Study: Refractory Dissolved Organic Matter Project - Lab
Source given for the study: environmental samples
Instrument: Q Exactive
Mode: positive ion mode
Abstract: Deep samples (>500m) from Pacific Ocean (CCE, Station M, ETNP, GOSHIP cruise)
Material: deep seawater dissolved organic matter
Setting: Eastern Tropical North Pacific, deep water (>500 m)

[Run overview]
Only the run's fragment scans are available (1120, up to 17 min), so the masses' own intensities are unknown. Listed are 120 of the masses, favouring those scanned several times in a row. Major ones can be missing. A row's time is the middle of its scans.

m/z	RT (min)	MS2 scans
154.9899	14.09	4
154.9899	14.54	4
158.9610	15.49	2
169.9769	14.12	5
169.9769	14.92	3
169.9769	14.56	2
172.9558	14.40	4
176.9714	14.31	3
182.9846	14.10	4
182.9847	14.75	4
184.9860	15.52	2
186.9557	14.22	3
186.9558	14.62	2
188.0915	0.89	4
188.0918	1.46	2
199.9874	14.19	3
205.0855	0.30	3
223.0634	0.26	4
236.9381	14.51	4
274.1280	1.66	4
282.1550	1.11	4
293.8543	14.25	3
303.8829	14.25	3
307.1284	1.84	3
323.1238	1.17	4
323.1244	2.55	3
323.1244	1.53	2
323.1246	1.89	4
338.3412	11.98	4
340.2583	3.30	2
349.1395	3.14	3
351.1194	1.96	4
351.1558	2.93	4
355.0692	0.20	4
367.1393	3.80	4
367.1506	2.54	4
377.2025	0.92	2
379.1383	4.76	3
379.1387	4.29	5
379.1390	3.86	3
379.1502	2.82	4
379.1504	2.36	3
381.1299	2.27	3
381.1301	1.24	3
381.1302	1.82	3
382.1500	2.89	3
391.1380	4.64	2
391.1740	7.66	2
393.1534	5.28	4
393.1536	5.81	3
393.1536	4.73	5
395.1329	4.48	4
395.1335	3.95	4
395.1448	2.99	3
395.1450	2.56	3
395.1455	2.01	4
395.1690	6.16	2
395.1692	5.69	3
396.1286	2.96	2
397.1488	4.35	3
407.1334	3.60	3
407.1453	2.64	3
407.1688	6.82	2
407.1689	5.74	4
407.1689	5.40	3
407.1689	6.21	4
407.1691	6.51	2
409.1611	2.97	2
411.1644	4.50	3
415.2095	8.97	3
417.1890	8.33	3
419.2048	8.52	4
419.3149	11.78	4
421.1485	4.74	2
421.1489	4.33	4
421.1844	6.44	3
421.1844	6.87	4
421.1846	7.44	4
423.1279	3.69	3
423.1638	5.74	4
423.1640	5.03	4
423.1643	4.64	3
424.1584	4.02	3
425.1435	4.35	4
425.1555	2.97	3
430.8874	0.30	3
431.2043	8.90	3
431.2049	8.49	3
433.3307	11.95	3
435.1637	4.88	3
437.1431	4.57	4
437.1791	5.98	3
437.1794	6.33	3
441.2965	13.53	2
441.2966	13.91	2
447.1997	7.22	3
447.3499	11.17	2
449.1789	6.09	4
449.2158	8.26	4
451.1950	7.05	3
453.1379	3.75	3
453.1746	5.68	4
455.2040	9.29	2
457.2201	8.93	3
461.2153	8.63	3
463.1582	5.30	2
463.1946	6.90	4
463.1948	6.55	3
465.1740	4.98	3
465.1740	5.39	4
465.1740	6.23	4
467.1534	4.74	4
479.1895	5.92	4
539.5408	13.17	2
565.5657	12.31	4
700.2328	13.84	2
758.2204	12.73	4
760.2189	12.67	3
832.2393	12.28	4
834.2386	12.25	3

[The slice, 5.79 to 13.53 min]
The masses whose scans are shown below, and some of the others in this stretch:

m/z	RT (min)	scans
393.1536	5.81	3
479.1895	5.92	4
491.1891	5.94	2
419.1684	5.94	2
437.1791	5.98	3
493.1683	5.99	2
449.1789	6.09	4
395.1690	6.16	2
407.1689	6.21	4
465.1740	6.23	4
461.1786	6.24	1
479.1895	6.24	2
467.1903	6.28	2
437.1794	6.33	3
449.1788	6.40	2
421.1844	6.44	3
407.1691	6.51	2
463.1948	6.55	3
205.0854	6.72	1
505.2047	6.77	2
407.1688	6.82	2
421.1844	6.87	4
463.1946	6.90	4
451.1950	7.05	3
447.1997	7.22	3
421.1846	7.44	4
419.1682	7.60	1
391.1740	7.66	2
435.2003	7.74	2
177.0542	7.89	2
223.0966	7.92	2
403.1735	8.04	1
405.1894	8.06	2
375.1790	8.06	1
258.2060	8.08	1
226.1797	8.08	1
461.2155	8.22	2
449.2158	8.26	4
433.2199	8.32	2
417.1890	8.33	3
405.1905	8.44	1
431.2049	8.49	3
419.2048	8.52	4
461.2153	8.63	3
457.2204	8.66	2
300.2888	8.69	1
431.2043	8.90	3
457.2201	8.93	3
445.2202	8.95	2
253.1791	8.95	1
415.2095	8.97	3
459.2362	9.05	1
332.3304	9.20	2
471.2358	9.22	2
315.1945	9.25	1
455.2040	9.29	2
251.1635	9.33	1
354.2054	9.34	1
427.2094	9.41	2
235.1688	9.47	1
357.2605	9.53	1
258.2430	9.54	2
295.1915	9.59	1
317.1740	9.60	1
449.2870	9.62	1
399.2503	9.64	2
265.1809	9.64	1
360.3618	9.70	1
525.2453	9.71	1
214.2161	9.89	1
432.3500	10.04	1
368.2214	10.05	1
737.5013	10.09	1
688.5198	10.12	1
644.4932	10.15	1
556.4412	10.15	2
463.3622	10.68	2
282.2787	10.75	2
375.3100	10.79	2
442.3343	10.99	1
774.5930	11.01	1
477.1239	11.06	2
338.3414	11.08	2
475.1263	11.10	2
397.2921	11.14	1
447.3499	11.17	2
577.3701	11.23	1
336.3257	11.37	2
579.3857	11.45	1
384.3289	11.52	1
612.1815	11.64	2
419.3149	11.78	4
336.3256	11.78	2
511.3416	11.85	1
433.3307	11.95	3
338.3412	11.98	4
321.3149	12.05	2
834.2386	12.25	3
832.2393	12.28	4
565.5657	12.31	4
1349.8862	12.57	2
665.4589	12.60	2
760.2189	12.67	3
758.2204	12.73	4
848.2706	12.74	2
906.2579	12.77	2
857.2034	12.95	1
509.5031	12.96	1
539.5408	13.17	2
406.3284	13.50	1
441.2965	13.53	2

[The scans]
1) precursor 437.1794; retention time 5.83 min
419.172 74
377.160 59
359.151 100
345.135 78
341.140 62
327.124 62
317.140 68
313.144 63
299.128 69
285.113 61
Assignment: Composition C22H29O9+; not identified further. This scan alone may not settle the call.

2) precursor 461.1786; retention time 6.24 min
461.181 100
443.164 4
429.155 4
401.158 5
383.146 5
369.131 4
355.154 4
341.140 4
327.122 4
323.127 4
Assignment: Tentative composition C24H29O9+.
Candidates for C24H28O9 [M+H]+, with the chance of each:
- 13% 6-Acetylpicropolin, CC(=O)OCC12C(OC(C)=O)C(=O)C(C)C3(CC(c4ccoc4)OC3=O)C1CCCC21CO1
- 87% other

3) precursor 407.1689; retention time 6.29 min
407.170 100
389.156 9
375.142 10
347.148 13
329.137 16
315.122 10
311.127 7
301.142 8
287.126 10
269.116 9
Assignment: Peaks explained: 375.142 C20H23O7+, 347.148 C19H23O6+, 329.137 C19H21O5+, 315.122 C18H19O5+. C21H27O8+; most likely C21H26O8 as [M+H]+. No structure assigned.

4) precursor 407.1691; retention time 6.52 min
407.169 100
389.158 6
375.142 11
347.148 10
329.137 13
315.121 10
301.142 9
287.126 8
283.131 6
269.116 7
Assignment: Peaks explained: 375.142 C20H23O7+, 329.137 C19H21O5+. C21H27O8+; most likely C21H26O8 as [M+H]+. No structure assigned.

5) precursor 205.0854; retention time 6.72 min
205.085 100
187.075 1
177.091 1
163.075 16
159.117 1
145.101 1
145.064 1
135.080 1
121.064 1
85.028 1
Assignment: Peaks explained: 163.075 C10H11O2+, 135.080 C9H11O+. Composition C12H13O3+; not identified further.

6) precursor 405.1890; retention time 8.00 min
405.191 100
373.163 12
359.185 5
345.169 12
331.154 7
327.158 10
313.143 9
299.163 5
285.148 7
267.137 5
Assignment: Assigned product ions: 373.163 C21H25O6+, 345.169 C20H25O5+, 331.154 C19H23O5+, 327.158 C20H23O4+, 313.143 C19H21O4+, 285.148 C18H21O3+. C22H29O7+; most likely C22H28O7 as [M+H]+. No structure assigned.

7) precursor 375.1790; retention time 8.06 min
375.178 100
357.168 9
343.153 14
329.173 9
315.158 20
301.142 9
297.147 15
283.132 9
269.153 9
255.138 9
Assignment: Assigned ions: 357.168 C21H25O5+, 343.153 C20H23O5+, 315.158 C19H23O4+, 297.147 C19H21O3+, 283.132 C18H19O3+, 255.138 C17H19O2+. Composition C21H27O6+; not identified further.

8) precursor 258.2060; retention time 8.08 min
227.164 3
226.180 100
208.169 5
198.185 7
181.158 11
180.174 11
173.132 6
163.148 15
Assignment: C14H28NO3+; most likely C14H27NO3 as [M+H]+. No structure assigned. Class: Fatty Acyls.
Candidates for C14H27NO3 [M+H]+, with the chance of each:
- 9% COC(=O)CCCCCCCCCCCC(N)=O (in silico)
- 3% 14-amino-14-oxotetradecanoic acid, NC(=O)CCCCCCCCCCCCC(=O)O (in silico)
- 88% other

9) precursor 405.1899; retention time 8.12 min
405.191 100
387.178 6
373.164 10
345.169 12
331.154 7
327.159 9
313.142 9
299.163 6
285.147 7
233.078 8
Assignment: Peaks explained: 373.164 C21H25O6+, 345.169 C20H25O5+. Composition C22H29O7+; not identified further.

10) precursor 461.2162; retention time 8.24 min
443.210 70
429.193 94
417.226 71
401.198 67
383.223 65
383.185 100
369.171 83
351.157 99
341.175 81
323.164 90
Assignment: Assigned product ions: 383.185 C23H27O5+, 351.157 C22H23O4+, 323.164 C21H23O3+. Composition C25H33O8+; not identified further.
Candidates for C25H32O8 [M+H]+, with the chance of each:
- 8% CCCOC(=O)C1CC(OC(C)=O)C(=O)C2C1(C)CCC1C(=O)OC(c3ccoc3)CC12C
- 5% COC(=O)C1CC(OC(C)=O)C(=O)C2C1(C)CCC1C(=O)OC(c3cc(C)oc3C)CC12C
- 87% other

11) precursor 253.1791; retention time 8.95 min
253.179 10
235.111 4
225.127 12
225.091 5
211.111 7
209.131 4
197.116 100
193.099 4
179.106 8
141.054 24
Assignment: Fragment formulas: 197.116 C11H17O3+, 141.054 C7H9O3+. C15H25O3+; most likely C15H24O3 as [M+H]+. No structure assigned.

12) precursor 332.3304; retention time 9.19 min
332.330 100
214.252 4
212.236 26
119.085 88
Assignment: Assigned ions: 214.252 C14H32N+, 212.236 C14H30N+, 119.085 C9H11+. Composition C23H42N+; not identified further. Class: Benzene and substituted derivatives.

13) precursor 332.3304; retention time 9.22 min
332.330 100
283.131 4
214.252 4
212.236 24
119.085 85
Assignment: Fragment formulas: 214.252 C14H32N+, 212.236 C14H30N+, 119.085 C9H11+. Composition C23H42N+; not identified further. Class: Benzene and substituted derivatives.

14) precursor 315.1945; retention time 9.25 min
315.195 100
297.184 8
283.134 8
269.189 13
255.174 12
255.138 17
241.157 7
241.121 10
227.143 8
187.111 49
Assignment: Assigned ions: 269.189 C19H25O+, 255.138 C17H19O2+, 187.111 C13H15O+. Composition C20H27O3+; not identified further. Class: Prenol lipids.

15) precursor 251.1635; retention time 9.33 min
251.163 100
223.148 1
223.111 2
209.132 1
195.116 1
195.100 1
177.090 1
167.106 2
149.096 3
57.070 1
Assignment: Neutral losses: C4H8 to 195.100. Peaks explained: 167.106 C10H15O2+, 149.096 C10H13O+. C15H23O3+; most likely C15H22O3 as [M+H]+. No structure assigned.

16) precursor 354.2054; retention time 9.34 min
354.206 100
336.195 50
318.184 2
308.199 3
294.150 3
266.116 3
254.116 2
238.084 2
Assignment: Fragments: 336.195 C22H26NO2+, 308.199 C21H26NO+. Composition C22H28NO3+; not identified further.

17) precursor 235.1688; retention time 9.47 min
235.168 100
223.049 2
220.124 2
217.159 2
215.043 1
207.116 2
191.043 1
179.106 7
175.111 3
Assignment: Assigned ions: 217.159 C15H21O+, 179.106 C11H15O2+, 175.111 C12H15O+. C15H23O2+; most likely C15H22O2 as [M+H]+. No structure assigned.

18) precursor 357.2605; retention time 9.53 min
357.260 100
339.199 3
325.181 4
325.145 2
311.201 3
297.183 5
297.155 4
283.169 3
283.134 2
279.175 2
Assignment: Composition C18H38NaO5+; not identified further. Another ion of the same compound would help confirm this.

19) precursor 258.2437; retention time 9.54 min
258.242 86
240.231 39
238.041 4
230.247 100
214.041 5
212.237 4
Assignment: Peaks explained: 240.231 C15H30NO+, 230.247 C14H32NO+, 212.237 C14H30N+. C15H32NO2+; most likely C15H31NO2 as [M+H]+. No structure assigned.

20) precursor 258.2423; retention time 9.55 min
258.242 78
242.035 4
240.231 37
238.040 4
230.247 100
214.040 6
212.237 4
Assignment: Fragments: 240.231 C15H30NO+, 230.247 C14H32NO+. C15H32NO2+; most likely C15H31NO2 as [M+H]+. No structure assigned.

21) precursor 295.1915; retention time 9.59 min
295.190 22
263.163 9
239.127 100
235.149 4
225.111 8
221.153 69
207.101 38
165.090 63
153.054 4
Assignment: C17H27O4+; most likely C17H26O4 as [M+H]+. No structure assigned.

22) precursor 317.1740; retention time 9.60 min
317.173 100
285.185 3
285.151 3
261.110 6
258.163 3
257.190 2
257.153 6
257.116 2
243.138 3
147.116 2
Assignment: Appears at about the same time as scan 21, and together they fit one molecule, C17H26O4, as [M+H]+ there and [M+Na]+ here. From this scan alone: Assigned ions: 261.110 C15H17O4+, 257.153 C17H21O2+, 257.116 C16H17O3+, 243.138 C16H19O2+, 147.116 C11H15+. Composition C19H25O4+; not identified further.

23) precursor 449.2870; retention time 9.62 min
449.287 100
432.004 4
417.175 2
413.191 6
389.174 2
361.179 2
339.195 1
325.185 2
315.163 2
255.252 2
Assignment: Tentative composition C24H42NaO6+. This scan alone may not settle the call.

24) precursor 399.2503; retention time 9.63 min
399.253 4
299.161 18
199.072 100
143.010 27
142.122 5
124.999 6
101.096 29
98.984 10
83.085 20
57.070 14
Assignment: Peaks explained: 199.072 C6H16O5P+, 143.010 C2H8O5P+, 101.096 C6H13O+, 83.085 C6H11+. Putatively Tri(butoxyethyl)phosphate (C18H39O7P, [M+H]+): CCCCOCCOP(=O)(OCCOCCCC)OCCOCCCC. (Organic phosphoric acids and derivatives)

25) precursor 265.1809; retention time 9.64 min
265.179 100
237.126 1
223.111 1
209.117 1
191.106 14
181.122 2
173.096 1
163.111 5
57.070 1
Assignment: Fragments: 191.106 C12H15O2+, 181.122 C11H17O2+, 163.111 C11H15O+. Composition C16H25O3+; not identified further.

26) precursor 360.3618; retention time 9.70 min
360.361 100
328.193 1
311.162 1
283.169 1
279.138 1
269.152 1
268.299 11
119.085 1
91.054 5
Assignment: Fragments: 268.299 C18H38N+, 91.054 C7H7+. Cetalkonium, CCCCCCCCCCCCCCCC[N+](C)(C)Cc1ccccc1 or a close isomer (C25H46N, [M]+). Class: Benzene and substituted derivatives.

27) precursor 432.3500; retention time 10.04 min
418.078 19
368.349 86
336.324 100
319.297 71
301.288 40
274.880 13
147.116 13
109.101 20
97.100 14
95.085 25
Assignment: By mass alone: 147.116 C11H15+, 109.101 C8H13+, 97.100 C7H13+, 95.085 C7H11+.

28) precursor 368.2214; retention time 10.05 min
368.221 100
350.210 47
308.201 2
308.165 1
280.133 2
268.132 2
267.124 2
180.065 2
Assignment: Peaks explained: 350.210 C23H28NO2+, 180.065 C9H10NO3+. Composition C23H30NO3+; not identified further.

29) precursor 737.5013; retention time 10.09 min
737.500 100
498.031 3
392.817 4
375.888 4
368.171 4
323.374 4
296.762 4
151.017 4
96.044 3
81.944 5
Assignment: Composition C36H74NaO13+; not identified further. Another ion of the same compound would help confirm this.

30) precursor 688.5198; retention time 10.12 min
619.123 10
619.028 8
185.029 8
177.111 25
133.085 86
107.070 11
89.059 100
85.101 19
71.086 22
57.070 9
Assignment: Peaks explained: 177.111 C8H17O4+, 133.085 C6H13O3+, 89.059 C4H9O2+. C34H74NO12+; most likely C34H70O12 as [M+NH4]+. No structure assigned. Class: Organooxygen compounds.
Candidates for C34H70O12 [M+NH4]+, with the chance of each:
- 56% CCCCCCCCCCCCOCCOCCOCCOCCOCCOCCOCCOCCOCCOCCOCCO
- 44% other

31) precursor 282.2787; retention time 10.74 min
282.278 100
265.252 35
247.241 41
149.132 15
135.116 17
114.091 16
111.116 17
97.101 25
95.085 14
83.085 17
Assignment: Assigned ions: 265.252 C18H33O+, 247.241 C18H31+, 135.116 C10H15+, 111.116 C8H15+, 97.101 C7H13+, 83.085 C6H11+. Composition C18H36NO+; not identified further. Class: Fatty Acyls.

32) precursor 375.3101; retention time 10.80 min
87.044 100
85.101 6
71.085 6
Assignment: Fragments: 87.044 C4H7O2+, 71.085 C5H11+. C21H43O5+; most likely C21H42O5 as [M+H]+. No structure assigned.
Candidates for C21H42O5 [M+H]+, with the chance of each:
- 28% 2-[2-(2-tridecoxyethoxy)ethoxy]ethyl acetate, CCCCCCCCCCCCCOCCOCCOCCOC(C)=O
- 3% nonyl 4-[2-(2-butoxyethoxy)ethoxy]butanoate, CCCCCCCCCOC(=O)CCCOCCOCCOCCCC
- 69% other

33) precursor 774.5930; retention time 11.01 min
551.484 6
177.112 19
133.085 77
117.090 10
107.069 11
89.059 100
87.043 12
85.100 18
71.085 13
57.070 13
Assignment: Assigned product ions: 177.112 C8H17O4+, 133.085 C6H13O3+, 89.059 C4H9O2+, 85.100 C6H13+. [M+NH4]+ of C39H80O13; a weak lead is CCCCCCCCCCCCCCCOCCOCCOCCOCCOCCOCCOCCOCCOCCOCCOCCOCCO or something close to it. Class: Organooxygen compounds.

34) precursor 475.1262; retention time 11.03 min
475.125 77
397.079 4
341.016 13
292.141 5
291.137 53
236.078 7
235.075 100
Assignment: Assigned product ions: 291.137 C20H19O2+, 235.075 C16H11O2+. Tentative composition C28H28BrO2+.

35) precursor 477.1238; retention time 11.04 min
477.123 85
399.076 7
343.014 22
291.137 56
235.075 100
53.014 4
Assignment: Candidate ion formulas, none certain: C23H26ClN2O5S+ 0.10.

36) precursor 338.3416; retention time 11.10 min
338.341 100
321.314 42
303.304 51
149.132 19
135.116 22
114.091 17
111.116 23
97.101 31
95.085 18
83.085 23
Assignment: Fragment formulas: 321.314 C22H41O+, 303.304 C22H39+. Composition C22H44NO+; not identified further. Class: Fatty Acyls.

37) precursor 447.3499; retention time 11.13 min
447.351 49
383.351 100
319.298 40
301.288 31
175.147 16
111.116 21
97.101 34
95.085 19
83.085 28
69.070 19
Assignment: By mass alone: 111.116 C8H15+, 97.101 C7H13+, 95.085 C7H11+, 83.085 C6H11+, 69.070 C5H9+. Candidate ion formulas, none certain: C25H51O4S+ 0.28.

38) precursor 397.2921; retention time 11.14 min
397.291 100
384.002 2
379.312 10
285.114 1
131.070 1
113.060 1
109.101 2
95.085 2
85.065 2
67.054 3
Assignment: By mass alone: 113.060 C6H9O2+, 109.101 C8H13+, 95.085 C7H11+, 85.065 C5H9O+, 67.054 C5H7+.

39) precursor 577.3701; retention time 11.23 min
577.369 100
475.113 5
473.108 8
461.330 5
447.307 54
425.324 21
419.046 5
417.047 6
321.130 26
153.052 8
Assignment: Composition C28H58KO9+; not identified further. Another ion of the same compound would help confirm this.

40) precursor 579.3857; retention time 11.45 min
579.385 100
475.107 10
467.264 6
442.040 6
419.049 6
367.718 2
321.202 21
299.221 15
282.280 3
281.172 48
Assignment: C31H56NaO8+; most likely C31H56O8 as [M+Na]+. No structure assigned. This scan alone may not settle the call.

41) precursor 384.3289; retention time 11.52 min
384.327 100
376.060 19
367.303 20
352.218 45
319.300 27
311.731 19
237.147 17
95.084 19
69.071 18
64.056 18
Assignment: Tentative composition C23H46NOS+. This scan alone may not settle the call.

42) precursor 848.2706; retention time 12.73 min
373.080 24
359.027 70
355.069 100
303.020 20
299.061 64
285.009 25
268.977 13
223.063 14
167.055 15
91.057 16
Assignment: Likely siloxane background ion.

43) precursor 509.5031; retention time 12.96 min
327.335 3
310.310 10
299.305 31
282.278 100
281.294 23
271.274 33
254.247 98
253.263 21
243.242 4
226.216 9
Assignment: Peaks explained: 299.305 C18H39N2O+, 282.278 C18H36NO+, 271.274 C16H35N2O+, 254.247 C16H32NO+. [M+H]+ of C32H64N2O2; a weak lead is N-[2-(tetradecanoylamino)ethyl]hexadecanamide, CCCCCCCCCCCCCCCC(=O)NCCNC(=O)CCCCCCCCCCCCC or something close to it. Class: Fatty Acyls.
Candidates for C32H64N2O2 [M+H]+, with the chance of each:
- 44% N-[2-(tetradecanoylamino)ethyl]hexadecanamide, CCCCCCCCCCCCCCCC(=O)NCCNC(=O)CCCCCCCCCCCCC
- 56% other

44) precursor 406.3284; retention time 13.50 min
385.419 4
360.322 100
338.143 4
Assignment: Neutral losses: CH2O2 to 360.322. Tentative composition C23H45NNaO3+.
Candidates for C23H45NO3 [M+Na]+, with the chance of each:
- 11% Serinolamide A, CCCCCCCCCCCCCC=CCCC(=O)N(C)C(CO)COC
- 4% 11-(dodecanoylamino)undecanoic acid, CCCCCCCCCCCC(=O)NCCCCCCCCCCC(=O)O
- 85% other

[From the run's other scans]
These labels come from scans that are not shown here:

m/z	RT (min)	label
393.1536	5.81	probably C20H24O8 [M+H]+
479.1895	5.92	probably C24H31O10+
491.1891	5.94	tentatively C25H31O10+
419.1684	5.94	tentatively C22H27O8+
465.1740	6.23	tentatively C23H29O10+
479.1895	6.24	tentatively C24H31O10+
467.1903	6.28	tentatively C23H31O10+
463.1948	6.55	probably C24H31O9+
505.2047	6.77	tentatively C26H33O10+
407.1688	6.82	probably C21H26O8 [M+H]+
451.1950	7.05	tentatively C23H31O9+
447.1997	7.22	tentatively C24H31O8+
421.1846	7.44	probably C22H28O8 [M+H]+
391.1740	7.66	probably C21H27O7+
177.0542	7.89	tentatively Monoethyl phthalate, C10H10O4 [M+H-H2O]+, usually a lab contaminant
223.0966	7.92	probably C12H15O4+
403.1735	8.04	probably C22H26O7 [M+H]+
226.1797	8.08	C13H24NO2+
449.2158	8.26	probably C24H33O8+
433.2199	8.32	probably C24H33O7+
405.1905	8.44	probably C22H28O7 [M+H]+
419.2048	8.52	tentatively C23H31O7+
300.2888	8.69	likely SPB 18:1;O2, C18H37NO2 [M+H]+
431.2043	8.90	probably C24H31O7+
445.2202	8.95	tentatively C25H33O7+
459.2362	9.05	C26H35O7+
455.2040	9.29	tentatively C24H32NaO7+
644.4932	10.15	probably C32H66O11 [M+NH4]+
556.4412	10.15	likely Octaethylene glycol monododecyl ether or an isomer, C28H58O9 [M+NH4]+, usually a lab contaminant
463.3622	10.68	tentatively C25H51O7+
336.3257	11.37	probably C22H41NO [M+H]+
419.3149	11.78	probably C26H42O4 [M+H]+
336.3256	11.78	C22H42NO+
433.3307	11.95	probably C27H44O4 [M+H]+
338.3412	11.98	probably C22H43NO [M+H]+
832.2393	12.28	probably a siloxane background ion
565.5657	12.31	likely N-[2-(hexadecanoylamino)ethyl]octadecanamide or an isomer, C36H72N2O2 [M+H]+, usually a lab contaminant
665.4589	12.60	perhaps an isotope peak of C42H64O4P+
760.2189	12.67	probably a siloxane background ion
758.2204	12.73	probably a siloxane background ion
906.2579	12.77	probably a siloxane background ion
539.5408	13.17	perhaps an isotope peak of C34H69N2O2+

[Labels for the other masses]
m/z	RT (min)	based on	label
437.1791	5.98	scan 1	probably C22H29O9+
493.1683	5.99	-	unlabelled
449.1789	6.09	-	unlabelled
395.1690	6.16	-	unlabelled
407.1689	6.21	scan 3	probably C21H26O8 [M+H]+
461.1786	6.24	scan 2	tentatively C24H29O9+
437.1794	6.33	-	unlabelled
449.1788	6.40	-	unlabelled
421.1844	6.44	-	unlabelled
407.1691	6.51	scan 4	probably C21H26O8 [M+H]+
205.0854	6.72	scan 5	C12H13O3+
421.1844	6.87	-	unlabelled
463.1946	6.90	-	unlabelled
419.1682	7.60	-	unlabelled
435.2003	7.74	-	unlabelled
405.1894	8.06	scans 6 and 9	probably C22H28O7 [M+H]+
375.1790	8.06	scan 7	C21H27O6+
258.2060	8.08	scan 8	probably C14H27NO3 [M+H]+
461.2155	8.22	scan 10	C25H33O8+
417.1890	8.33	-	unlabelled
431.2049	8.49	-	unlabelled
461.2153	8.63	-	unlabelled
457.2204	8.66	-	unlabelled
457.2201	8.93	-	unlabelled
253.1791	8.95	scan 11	probably C15H24O3 [M+H]+
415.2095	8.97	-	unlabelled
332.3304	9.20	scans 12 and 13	C23H42N+
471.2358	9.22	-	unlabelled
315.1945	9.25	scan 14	C20H27O3+
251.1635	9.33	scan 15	probably C15H22O3 [M+H]+
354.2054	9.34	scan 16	C22H28NO3+
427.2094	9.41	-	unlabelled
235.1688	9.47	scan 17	probably C15H22O2 [M+H]+
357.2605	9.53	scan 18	probably C18H38NaO5+
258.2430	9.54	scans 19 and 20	probably C15H31NO2 [M+H]+
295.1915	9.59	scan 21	probably C17H26O4 [M+H]+
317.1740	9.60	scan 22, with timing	C19H25O4+, though it may just be [M+Na]+ of the molecule that gives 295.1915 (C17H26O4)
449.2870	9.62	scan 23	tentatively C24H42NaO6+
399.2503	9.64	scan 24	putatively Tri(butoxyethyl)phosphate, C18H39O7P [M+H]+, usually a lab contaminant
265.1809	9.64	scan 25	C16H25O3+
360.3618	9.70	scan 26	Cetalkonium or an isomer, C25H46N [M]+, usually a lab contaminant
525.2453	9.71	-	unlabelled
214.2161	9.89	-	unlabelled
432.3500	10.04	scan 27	unlabelled
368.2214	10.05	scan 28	C23H30NO3+
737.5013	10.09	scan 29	probably C36H74NaO13+
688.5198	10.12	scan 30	probably C34H70O12 [M+NH4]+
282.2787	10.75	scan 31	C18H36NO+
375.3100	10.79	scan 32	probably C21H42O5 [M+H]+
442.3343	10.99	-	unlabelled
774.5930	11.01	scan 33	tentatively CCCCCCCCCCCCCCCOCCOCCOCCOCCOCCOCCOCCOCCOCCOCCOCCOCCO or an isomer, C39H80O13 [M+NH4]+, usually a lab contaminant
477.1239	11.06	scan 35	unlabelled
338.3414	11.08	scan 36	C22H44NO+
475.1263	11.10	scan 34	tentatively C28H28BrO2+
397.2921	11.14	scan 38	unlabelled
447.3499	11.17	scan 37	unlabelled
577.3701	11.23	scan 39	probably C28H58KO9+
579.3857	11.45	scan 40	probably C31H56O8 [M+Na]+
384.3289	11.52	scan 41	tentatively C23H46NOS+
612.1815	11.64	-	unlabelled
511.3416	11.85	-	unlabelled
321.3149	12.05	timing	probably [M+H-NH3]+ of the molecule that gives 338.3412 (C22H43NO)
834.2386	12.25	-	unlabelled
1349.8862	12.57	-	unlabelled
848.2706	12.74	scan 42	probably a siloxane background ion
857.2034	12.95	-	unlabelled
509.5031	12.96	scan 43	tentatively N-[2-(tetradecanoylamino)ethyl]hexadecanamide or an isomer, C32H64N2O2 [M+H]+, usually a lab contaminant
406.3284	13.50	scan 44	tentatively C23H45NNaO3+
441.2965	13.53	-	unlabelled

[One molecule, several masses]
- At 11.98 min, 2 masses probably come from one molecule, C22H43NO: 338.3412 [M+H]+ and 321.3149 [M+H-NH3]+.